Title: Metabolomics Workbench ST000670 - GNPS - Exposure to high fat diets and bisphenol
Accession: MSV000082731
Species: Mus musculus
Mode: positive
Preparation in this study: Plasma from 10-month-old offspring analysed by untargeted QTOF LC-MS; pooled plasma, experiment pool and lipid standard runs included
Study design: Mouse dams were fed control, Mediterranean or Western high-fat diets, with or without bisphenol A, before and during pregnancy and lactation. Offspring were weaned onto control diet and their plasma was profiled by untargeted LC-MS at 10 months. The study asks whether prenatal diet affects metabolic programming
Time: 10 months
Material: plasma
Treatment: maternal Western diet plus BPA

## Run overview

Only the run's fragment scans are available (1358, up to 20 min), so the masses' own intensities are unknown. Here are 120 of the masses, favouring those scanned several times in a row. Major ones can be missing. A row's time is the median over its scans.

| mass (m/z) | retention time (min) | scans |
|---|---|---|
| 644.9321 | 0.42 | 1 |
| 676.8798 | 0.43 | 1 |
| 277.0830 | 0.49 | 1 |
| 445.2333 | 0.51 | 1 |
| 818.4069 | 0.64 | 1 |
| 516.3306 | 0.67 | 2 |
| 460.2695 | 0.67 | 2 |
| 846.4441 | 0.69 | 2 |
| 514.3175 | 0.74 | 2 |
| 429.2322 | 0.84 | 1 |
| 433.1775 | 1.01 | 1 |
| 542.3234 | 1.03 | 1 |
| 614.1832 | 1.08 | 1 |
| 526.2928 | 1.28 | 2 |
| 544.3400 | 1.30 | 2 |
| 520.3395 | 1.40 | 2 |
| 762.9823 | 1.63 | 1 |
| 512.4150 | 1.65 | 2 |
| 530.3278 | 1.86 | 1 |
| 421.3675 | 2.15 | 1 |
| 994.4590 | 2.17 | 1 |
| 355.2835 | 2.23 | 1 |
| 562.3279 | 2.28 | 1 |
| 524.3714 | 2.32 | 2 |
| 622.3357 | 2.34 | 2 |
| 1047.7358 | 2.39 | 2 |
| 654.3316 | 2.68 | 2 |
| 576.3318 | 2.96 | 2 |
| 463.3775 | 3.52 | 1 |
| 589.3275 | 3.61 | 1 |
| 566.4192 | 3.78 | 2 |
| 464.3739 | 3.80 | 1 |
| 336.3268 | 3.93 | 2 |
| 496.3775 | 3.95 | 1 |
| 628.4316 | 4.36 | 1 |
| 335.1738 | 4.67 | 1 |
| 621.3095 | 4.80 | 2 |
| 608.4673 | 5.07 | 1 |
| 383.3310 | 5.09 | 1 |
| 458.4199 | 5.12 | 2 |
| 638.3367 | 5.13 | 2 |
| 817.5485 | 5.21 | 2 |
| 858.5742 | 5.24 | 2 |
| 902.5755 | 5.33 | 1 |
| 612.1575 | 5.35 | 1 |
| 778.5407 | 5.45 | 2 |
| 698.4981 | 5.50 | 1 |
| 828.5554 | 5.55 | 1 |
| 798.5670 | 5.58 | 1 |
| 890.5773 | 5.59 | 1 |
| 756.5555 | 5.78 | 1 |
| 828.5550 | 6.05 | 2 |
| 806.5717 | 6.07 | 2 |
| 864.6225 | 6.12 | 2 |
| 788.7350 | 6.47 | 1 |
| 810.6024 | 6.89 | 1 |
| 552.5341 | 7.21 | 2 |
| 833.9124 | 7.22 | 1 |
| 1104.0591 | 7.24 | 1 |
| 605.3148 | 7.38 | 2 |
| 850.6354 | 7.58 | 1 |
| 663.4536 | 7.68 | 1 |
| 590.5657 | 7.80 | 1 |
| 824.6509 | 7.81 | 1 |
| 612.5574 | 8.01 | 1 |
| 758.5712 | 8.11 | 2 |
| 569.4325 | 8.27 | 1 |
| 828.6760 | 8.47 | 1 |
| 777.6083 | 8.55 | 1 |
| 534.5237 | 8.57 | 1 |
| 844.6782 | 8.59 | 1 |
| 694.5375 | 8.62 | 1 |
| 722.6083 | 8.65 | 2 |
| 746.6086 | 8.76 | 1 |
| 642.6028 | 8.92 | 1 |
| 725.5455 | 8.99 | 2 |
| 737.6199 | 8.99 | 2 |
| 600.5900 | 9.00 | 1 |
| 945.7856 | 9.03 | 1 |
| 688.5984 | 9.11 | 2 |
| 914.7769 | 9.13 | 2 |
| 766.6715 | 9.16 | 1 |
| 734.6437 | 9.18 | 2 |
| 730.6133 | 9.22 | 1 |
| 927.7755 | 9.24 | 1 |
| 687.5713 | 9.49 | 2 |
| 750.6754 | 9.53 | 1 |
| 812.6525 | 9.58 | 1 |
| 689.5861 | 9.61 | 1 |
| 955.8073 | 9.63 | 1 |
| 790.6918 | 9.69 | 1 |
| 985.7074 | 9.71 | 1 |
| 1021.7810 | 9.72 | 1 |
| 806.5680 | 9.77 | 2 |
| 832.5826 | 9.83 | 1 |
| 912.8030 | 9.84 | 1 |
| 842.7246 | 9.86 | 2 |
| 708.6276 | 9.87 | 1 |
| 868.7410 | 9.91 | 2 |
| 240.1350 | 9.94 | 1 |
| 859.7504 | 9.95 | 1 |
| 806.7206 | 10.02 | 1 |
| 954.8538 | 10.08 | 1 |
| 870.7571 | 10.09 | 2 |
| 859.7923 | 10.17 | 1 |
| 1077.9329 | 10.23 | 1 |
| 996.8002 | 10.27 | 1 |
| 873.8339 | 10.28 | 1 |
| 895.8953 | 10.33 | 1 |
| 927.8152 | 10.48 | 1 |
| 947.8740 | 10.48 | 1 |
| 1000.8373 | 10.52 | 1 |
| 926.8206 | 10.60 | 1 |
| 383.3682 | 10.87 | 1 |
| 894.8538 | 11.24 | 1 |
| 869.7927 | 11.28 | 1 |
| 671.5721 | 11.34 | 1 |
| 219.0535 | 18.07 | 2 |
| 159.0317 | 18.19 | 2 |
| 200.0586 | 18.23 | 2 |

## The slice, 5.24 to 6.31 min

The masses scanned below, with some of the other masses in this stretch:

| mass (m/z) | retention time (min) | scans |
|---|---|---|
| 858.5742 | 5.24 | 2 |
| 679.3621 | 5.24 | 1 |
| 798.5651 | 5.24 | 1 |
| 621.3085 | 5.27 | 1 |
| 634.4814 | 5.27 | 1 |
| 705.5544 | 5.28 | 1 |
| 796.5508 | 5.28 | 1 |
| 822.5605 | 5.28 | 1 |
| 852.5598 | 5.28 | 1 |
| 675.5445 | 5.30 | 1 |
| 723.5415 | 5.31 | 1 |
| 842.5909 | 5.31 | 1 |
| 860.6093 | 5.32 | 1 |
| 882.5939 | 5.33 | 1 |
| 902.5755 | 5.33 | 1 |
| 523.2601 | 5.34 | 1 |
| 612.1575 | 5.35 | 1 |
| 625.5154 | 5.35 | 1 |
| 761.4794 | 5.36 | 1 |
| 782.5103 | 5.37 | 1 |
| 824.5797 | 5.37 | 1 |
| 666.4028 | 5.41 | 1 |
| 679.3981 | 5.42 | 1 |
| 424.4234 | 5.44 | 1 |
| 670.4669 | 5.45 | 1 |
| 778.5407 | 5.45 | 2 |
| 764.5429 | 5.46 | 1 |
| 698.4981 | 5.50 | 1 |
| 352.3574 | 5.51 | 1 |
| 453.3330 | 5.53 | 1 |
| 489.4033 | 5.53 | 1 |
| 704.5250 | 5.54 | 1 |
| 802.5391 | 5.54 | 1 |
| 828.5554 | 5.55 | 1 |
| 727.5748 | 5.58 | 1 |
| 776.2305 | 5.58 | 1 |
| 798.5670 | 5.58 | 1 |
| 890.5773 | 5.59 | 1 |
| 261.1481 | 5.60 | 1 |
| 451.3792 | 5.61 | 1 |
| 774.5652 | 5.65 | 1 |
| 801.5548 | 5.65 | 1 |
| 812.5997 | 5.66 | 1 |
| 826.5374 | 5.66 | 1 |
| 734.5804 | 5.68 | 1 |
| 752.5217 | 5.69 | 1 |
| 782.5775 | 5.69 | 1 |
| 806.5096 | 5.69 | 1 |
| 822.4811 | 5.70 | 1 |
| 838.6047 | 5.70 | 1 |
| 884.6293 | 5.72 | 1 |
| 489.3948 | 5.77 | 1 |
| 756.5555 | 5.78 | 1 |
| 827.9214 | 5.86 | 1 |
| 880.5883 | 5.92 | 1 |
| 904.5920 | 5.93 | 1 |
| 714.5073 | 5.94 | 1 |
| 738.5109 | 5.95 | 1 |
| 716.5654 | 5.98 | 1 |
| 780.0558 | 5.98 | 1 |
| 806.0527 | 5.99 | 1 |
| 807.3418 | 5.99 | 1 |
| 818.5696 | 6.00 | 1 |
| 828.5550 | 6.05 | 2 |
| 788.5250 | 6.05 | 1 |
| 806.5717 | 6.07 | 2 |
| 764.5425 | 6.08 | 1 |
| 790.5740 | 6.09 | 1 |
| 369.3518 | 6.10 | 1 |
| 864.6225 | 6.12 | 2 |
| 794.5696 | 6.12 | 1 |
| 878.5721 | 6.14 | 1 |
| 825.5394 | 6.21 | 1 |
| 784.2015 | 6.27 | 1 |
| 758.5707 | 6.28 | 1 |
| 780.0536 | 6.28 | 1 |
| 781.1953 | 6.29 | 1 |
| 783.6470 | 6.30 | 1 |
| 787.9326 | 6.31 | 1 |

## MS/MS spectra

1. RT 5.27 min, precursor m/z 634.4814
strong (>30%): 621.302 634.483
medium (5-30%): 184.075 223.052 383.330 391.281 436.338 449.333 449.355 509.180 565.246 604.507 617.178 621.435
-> Tentative composition C34H69NO7P+.

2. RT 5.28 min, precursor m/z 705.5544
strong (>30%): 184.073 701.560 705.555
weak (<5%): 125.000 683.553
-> Tentative composition C38H78N2O7P+.

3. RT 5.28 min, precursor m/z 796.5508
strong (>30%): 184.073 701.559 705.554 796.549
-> Tentative composition C44H79NO9P+. This scan alone may not settle the call.

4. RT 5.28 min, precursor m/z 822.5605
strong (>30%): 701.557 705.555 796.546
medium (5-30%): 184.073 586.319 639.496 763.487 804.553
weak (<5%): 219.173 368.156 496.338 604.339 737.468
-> Neutral losses: H2O to 804.553, C3H9N to 763.487.

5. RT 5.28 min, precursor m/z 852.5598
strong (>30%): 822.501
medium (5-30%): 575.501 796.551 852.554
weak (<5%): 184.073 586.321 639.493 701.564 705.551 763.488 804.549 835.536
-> Composition C43H83NO13P+; not identified further. This scan alone may not settle the call. Much of the strong signal is not assigned to this ion.

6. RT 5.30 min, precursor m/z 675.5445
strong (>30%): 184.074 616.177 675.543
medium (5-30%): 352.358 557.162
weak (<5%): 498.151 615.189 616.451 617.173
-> Fragments are those of a sphingomyelin. Mass fits SM 32:1;O2, C37H75N2O6P, as [M+H]+. Only the total of carbons and double bonds is known.
Peak formulas, by exact mass:
  675.543 C37H76N2O6P+ (precursor)
  352.358 C23H46NO+
  184.074 C5H15NO4P+

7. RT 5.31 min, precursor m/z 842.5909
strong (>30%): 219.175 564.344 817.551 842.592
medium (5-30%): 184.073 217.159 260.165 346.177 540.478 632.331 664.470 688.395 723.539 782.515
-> Tentative composition C46H85NO10P+. This scan alone may not settle the call. (p = 0.70).
Peak formulas, by exact mass:
  842.592 C46H85NO10P+ (precursor)
  664.470 C38H67NO6P+ (C8H18O4 lost)
  540.478 C36H62NO2+
  346.177 C16H29NO5P+
  260.165 C16H22NO2+
  219.175 C15H23O+
  217.159 C15H21O+
  184.073 C5H15NO4P+

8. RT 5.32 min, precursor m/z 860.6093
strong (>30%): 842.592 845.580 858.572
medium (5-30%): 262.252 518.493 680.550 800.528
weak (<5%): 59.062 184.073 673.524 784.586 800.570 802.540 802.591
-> Tentative composition C46H86NO13+.

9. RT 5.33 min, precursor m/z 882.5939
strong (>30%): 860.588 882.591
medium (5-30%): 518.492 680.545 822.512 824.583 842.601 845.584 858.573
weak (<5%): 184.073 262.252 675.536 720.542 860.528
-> Tentative composition C46H85NNaO13+. This ion alone may not settle the call.

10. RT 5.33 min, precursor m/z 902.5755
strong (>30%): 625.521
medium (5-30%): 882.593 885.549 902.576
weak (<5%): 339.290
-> PI 38:5, C47H81O13P, [M+NH4]+; phosphatidylinositol by its class-specific fragments.
Peak formulas, by exact mass:
  902.576 C47H85NO13P+ (precursor)
  885.549 C47H82O13P+ (NH3 lost)
  339.290 C21H39O3+

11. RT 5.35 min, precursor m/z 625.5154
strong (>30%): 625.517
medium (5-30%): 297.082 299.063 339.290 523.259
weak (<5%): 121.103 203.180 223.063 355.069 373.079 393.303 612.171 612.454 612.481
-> Likely siloxane background ion. (p = 0.95)

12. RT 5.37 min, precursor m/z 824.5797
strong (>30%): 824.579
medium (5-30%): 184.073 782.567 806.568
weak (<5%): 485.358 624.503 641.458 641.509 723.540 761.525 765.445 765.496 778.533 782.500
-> Likely formula C46H82NO9P ([M+H]+, ion C46H83NO9P+). (p = 0.84). Likely class: Glycerophospholipids.
Peak formulas, by exact mass:
  824.579 C46H83NO9P+ (precursor)
  806.568 C46H81NO8P+ (H2O lost)
  782.567 C44H81NO8P+ (C2H2O lost)
  778.533 C44H77NO8P+ (C2H6O lost)
  184.073 C5H15NO4P+

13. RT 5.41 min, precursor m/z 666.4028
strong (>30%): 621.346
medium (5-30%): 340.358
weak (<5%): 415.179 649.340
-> Ranked ion formulas (unconfirmed): C39H56NO8+, score 0.09. Neutral losses: C2H7N to 621.346.

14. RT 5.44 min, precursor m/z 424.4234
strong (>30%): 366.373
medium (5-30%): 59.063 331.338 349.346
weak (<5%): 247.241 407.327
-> Ranked ion formulas (unconfirmed): C26H54N3O+, score 0.09.

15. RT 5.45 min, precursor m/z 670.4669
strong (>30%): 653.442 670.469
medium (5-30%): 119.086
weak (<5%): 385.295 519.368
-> Likely formula C40H60O7 ([M+NH4]+, ion C40H64NO7+). (p = 0.79).
Peak formulas, by exact mass:
  670.469 C40H64NO7+ (precursor)
  653.442 C40H61O7+ (NH3 lost)
  119.086 C9H11+

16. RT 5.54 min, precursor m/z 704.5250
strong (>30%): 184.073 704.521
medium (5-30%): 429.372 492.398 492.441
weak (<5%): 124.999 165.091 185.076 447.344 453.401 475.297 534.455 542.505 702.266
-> Lipid: PC 30:1 (C38H74NO8P, [M+H]+). Only the total of carbons and double bonds is known.
Peak formulas, by exact mass:
  704.521 C38H75NO8P+ (precursor)
  534.455 C33H60NO4+
  492.441 C31H58NO3+
  184.073 C5H15NO4P+
  165.091 C10H13O2+

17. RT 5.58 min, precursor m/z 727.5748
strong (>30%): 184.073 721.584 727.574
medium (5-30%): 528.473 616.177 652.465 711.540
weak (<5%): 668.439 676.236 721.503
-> SM 36:3;O2, C41H79N2O6P, [M+H]+; sphingomyelin by its class-specific fragments. Sum composition; the individual chains are not resolved.
Peak formulas, by exact mass:
  727.574 C41H80N2O6P+ (precursor)
  711.540 C40H76N2O6P+ (CH4 lost)
  184.073 C5H15NO4P+

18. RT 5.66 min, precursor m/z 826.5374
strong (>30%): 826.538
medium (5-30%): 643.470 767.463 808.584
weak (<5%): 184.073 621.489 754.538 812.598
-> Likely formula C46H78NO8P ([M+Na]+, ion C46H78NNaO8P+). (p = 0.97).
Peak formulas, by exact mass:
  826.538 C46H78NNaO8P+ (precursor)
  767.463 C43H69NaO8P+ (C3H9N lost)

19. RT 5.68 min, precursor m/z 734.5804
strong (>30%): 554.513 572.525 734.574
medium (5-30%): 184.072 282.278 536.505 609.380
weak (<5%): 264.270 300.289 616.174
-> Likely formula C40H79NO10 ([M+H]+, ion C40H80NO10+). (p = 1.00). Likely class: Sphingolipids.
Peak formulas, by exact mass:
  734.574 C40H80NO10+ (precursor)
  572.525 C34H70NO5+ (C6H10O5 lost)
  554.513 C34H68NO4+ (C6H12O6 lost)
  536.505 C34H66NO3+ (C6H14O7 lost)
  282.278 C18H36NO+

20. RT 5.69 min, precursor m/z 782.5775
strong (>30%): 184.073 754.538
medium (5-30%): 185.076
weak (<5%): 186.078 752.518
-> Tentative composition C44H81NO8P+. (p = 0.77). Likely class: Glycerophospholipids.
Peak formulas, by exact mass:
  754.538 C42H77NO8P+ (C2H4 lost)
  184.073 C5H15NO4P+

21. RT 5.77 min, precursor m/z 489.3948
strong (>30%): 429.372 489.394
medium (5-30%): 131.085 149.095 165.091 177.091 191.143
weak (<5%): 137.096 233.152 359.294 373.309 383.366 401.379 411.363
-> Composition C31H53O4+; not identified further. (p = 0.98).
Peak formulas, by exact mass:
  489.394 C31H53O4+ (precursor)
  429.372 C29H49O2+ (C2H4O2 lost)
  401.379 C28H49O+ (C3H4O3 lost)
  373.309 C25H41O2+ (C6H12O2 lost)
  233.152 C15H21O2+
  191.143 C13H19O+
  177.091 C11H13O2+
  165.091 C10H13O2+
  149.095 C10H13O+
  137.096 C9H13O+
  131.085 C10H11+

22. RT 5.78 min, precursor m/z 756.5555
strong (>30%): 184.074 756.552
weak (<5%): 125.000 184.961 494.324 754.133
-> phosphatidylcholine; PC 34:3; C42H78NO8P; [M+H]+.
Peak formulas, by exact mass:
  756.552 C42H79NO8P+ (precursor)
  184.074 C5H15NO4P+
  125.000 C2H6O4P+

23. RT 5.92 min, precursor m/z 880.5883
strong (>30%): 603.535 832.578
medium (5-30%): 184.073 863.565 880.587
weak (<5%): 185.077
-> Composition C45H87NO13P+; not identified further. (p = 1.00). Likely class: Glycerophospholipids.
Peak formulas, by exact mass:
  880.587 C45H87NO13P+ (precursor)
  863.565 C45H84O13P+ (NH3 lost)
  603.535 C39H71O4+
  184.073 C5H15NO4P+

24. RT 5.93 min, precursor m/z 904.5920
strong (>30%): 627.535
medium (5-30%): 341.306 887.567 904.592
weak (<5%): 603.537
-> Lipid: PI 38:4 (C47H83O13P, [M+NH4]+).
Peak formulas, by exact mass:
  904.592 C47H87NO13P+ (precursor)
  887.567 C47H84O13P+ (NH3 lost)
  627.535 C41H71O4+
  341.306 C21H41O3+

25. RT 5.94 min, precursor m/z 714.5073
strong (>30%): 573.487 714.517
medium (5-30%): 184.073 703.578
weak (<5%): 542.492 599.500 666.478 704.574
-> The ion is best explained as C39H73NO8P+.
Peak formulas, by exact mass:
  573.487 C37H65O4+ (C2H8NO4P lost)
  184.073 C5H15NO4P+

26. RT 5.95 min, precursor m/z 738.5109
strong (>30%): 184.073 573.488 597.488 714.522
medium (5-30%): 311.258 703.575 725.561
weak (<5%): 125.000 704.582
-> Composition C41H73NO8P+; not identified further. (p = 0.98). Likely class: Glycerophospholipids.
Peak formulas, by exact mass:
  597.488 C39H65O4+ (C2H8NO4P lost)
  573.488 C37H65O4+ (C4H8NO4P lost)
  311.258 C19H35O3+
  184.073 C5H15NO4P+

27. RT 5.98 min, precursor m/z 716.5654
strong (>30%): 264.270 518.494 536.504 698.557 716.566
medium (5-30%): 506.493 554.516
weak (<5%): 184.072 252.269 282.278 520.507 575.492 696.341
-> Likely formula C40H77NO9 ([M+H]+, ion C40H78NO9+). (p = 0.98). Likely class: Sphingolipids.
Peak formulas, by exact mass:
  716.566 C40H78NO9+ (precursor)
  698.557 C40H76NO8+ (H2O lost)
  554.516 C34H68NO4+ (C6H10O5 lost)
  536.504 C34H66NO3+ (C6H12O6 lost)
  520.507 C34H66NO2+ (C6H12O7 lost)
  518.494 C34H64NO2+ (C6H14O7 lost)
  506.493 C33H64NO2+
  264.270 C18H34N+

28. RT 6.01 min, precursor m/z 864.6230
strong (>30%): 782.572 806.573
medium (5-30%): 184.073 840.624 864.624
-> Tentative composition C46H88NO13+. The selected precursor is its M+2 isotope peak.

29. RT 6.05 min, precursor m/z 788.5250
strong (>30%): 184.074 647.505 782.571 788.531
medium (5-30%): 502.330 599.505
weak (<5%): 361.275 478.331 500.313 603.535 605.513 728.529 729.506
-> Composition C45H75NO8P+; not identified further. (p = 0.97). Likely class: Glycerophospholipids.
Peak formulas, by exact mass:
  788.531 C45H75NO8P+ (precursor)
  647.505 C43H67O4+ (C2H8NO4P lost)
  605.513 C38H69O5+ (C7H6NO3P lost)
  603.535 C39H71O4+ (C6H4NO4P lost)
  599.505 C39H67O4+ (C6H8NO4P lost)
  502.330 C26H49NO6P+
  361.275 C23H37O3+
  184.074 C5H15NO4P+

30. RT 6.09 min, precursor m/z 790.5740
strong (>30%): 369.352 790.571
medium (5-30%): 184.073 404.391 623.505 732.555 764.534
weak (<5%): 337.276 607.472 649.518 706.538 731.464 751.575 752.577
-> Level 3: PC O-38:7 | C46H80NO7P | [M+H]+. Only the total of carbons and double bonds is known.
Peak formulas, by exact mass:
  790.571 C46H81NO7P+ (precursor)
  404.391 C27H50NO+
  369.352 C27H45+
  337.276 C21H37O3+
  184.073 C5H15NO4P+

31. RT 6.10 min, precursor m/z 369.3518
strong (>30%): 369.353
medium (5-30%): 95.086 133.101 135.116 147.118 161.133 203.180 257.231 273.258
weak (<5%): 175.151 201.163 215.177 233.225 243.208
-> Composition C27H45+; not identified further. (p = 1.00).
Peak formulas, by exact mass:
  369.353 C27H45+ (precursor)
  273.258 C20H33+ (C7H12 lost)
  233.225 C17H29+ (C10H16 lost)
  203.180 C15H23+ (C12H22 lost)
  201.163 C15H21+ (C12H24 lost)
  161.133 C12H17+
  147.118 C11H15+
  135.116 C10H15+
  133.101 C10H13+
  95.086 C7H11+

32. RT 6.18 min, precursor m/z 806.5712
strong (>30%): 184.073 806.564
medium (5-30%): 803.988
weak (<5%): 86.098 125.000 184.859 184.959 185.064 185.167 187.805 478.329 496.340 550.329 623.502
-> Level 3: PC 38:6 | C46H80NO8P | [M+H]+. Only the total of carbons and double bonds is known.
Peak formulas, by exact mass:
  806.564 C46H81NO8P+ (precursor)
  550.329 C30H49NO6P+
  184.073 C5H15NO4P+
  125.000 C2H6O4P+
  86.098 C5H12N+

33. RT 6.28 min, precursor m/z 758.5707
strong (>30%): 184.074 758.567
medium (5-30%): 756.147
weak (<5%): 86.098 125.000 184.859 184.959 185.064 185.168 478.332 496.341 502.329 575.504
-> Fragments are those of a phosphatidylcholine. Mass fits PC 34:2, C42H80NO8P, as [M+H]+.
Peak formulas, by exact mass:
  758.567 C42H81NO8P+ (precursor)
  502.329 C26H49NO6P+
  496.341 C24H51NO7P+
  184.074 C5H15NO4P+
  125.000 C2H6O4P+
  86.098 C5H12N+

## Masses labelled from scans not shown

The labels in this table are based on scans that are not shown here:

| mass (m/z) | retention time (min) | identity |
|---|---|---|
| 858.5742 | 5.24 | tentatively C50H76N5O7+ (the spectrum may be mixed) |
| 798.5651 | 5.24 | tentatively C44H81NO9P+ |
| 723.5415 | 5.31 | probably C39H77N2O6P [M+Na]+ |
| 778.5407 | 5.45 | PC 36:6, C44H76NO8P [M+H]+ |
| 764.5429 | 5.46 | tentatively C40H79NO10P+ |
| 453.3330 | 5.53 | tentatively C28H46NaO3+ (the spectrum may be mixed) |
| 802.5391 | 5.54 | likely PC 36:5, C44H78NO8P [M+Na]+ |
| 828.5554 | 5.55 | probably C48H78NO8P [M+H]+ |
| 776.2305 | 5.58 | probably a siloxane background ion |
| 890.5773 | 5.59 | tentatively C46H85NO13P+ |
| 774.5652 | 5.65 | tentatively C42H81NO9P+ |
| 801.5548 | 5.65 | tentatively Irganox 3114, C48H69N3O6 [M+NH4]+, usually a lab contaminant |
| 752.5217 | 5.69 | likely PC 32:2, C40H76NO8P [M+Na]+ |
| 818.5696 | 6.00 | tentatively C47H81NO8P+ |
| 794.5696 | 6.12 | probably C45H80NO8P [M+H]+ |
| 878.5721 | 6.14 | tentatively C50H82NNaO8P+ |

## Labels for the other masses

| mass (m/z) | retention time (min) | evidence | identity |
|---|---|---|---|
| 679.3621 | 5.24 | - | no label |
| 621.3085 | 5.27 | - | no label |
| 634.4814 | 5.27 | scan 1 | tentatively C34H69NO7P+ |
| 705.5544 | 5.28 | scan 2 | tentatively C38H78N2O7P+ |
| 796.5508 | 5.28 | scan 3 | tentatively C44H79NO9P+ |
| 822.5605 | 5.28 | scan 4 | no label |
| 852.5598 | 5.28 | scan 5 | probably C43H83NO13P+ (the spectrum may be mixed) |
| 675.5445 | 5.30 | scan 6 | SM 32:1;O2, C37H75N2O6P [M+H]+ |
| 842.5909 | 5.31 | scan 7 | tentatively C46H85NO10P+ |
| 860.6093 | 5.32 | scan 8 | tentatively C46H86NO13+ |
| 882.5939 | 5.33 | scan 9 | tentatively C46H85NNaO13+ |
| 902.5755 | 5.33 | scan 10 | PI 38:5, C47H81O13P [M+NH4]+ |
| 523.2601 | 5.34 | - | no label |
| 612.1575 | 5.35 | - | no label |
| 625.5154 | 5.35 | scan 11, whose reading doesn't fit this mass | no label |
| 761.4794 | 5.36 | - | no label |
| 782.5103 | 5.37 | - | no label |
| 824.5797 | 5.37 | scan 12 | probably C46H82NO9P [M+H]+ |
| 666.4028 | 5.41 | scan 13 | no label |
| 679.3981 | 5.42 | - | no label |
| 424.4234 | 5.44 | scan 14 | no label |
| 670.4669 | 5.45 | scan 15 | probably C40H60O7 [M+NH4]+ |
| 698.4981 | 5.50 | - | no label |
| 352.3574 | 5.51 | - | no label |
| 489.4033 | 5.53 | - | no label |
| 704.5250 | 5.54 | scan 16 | PC 30:1, C38H74NO8P [M+H]+ |
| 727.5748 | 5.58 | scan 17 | SM 36:3;O2, C41H79N2O6P [M+H]+ |
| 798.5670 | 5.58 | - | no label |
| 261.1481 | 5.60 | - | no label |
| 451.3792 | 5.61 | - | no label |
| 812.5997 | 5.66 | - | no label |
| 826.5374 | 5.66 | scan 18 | probably C46H78NO8P [M+Na]+ |
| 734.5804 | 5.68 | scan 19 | probably C40H79NO10 [M+H]+ |
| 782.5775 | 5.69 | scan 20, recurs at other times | tentatively C44H81NO8P+ (perhaps background, or a peak's tail) |
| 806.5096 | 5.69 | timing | probably [M+Na]+ of the molecule that gives 801.5548 (tentatively Irganox 3114), usually a lab contaminant |
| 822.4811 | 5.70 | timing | probably [M+K]+ of the molecule that gives 801.5548 (tentatively Irganox 3114), usually a lab contaminant |
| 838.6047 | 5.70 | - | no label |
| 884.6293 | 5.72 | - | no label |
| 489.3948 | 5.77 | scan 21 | C31H53O4+ |
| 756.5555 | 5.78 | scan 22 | PC 34:3, C42H78NO8P [M+H]+ |
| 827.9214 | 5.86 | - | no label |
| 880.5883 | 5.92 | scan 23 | C45H87NO13P+ |
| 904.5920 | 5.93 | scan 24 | PI 38:4, C47H83O13P [M+NH4]+ |
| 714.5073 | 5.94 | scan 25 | C39H73NO8P+ |
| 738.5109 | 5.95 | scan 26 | C41H73NO8P+ |
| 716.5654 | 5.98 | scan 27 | probably C40H77NO9 [M+H]+ |
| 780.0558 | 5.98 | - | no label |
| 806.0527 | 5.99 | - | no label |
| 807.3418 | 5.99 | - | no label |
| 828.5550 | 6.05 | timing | probably [M+Na]+ of the molecule that gives 806.5717 (PC 38:6) |
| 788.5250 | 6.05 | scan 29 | C45H75NO8P+ |
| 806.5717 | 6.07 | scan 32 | PC 38:6, C46H80NO8P [M+H]+ |
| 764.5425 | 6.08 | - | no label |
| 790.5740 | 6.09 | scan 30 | PC O-38:7, C46H80NO7P [M+H]+ |
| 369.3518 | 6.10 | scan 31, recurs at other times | C27H45+ (perhaps background, or a peak's tail) |
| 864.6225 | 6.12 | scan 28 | perhaps an isotope peak of C46H88NO13+ |
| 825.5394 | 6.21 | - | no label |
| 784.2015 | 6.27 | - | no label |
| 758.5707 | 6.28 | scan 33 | PC 34:2, C42H80NO8P [M+H]+ |
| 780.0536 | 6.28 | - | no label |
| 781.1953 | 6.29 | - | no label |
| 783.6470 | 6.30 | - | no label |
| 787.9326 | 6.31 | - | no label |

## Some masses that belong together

- At 5.65 min, 3 masses probably come from one molecule, tentatively Irganox 3114 (C48H69N3O6), usually a lab contaminant: 801.5548 [M+NH4]+, 806.5096 [M+Na]+ and 822.4811 [M+K]+.
- At 6.07 min, 2 masses probably come from one molecule, PC 38:6 (C46H80NO8P): 806.5717 [M+H]+ and 828.5550 [M+Na]+.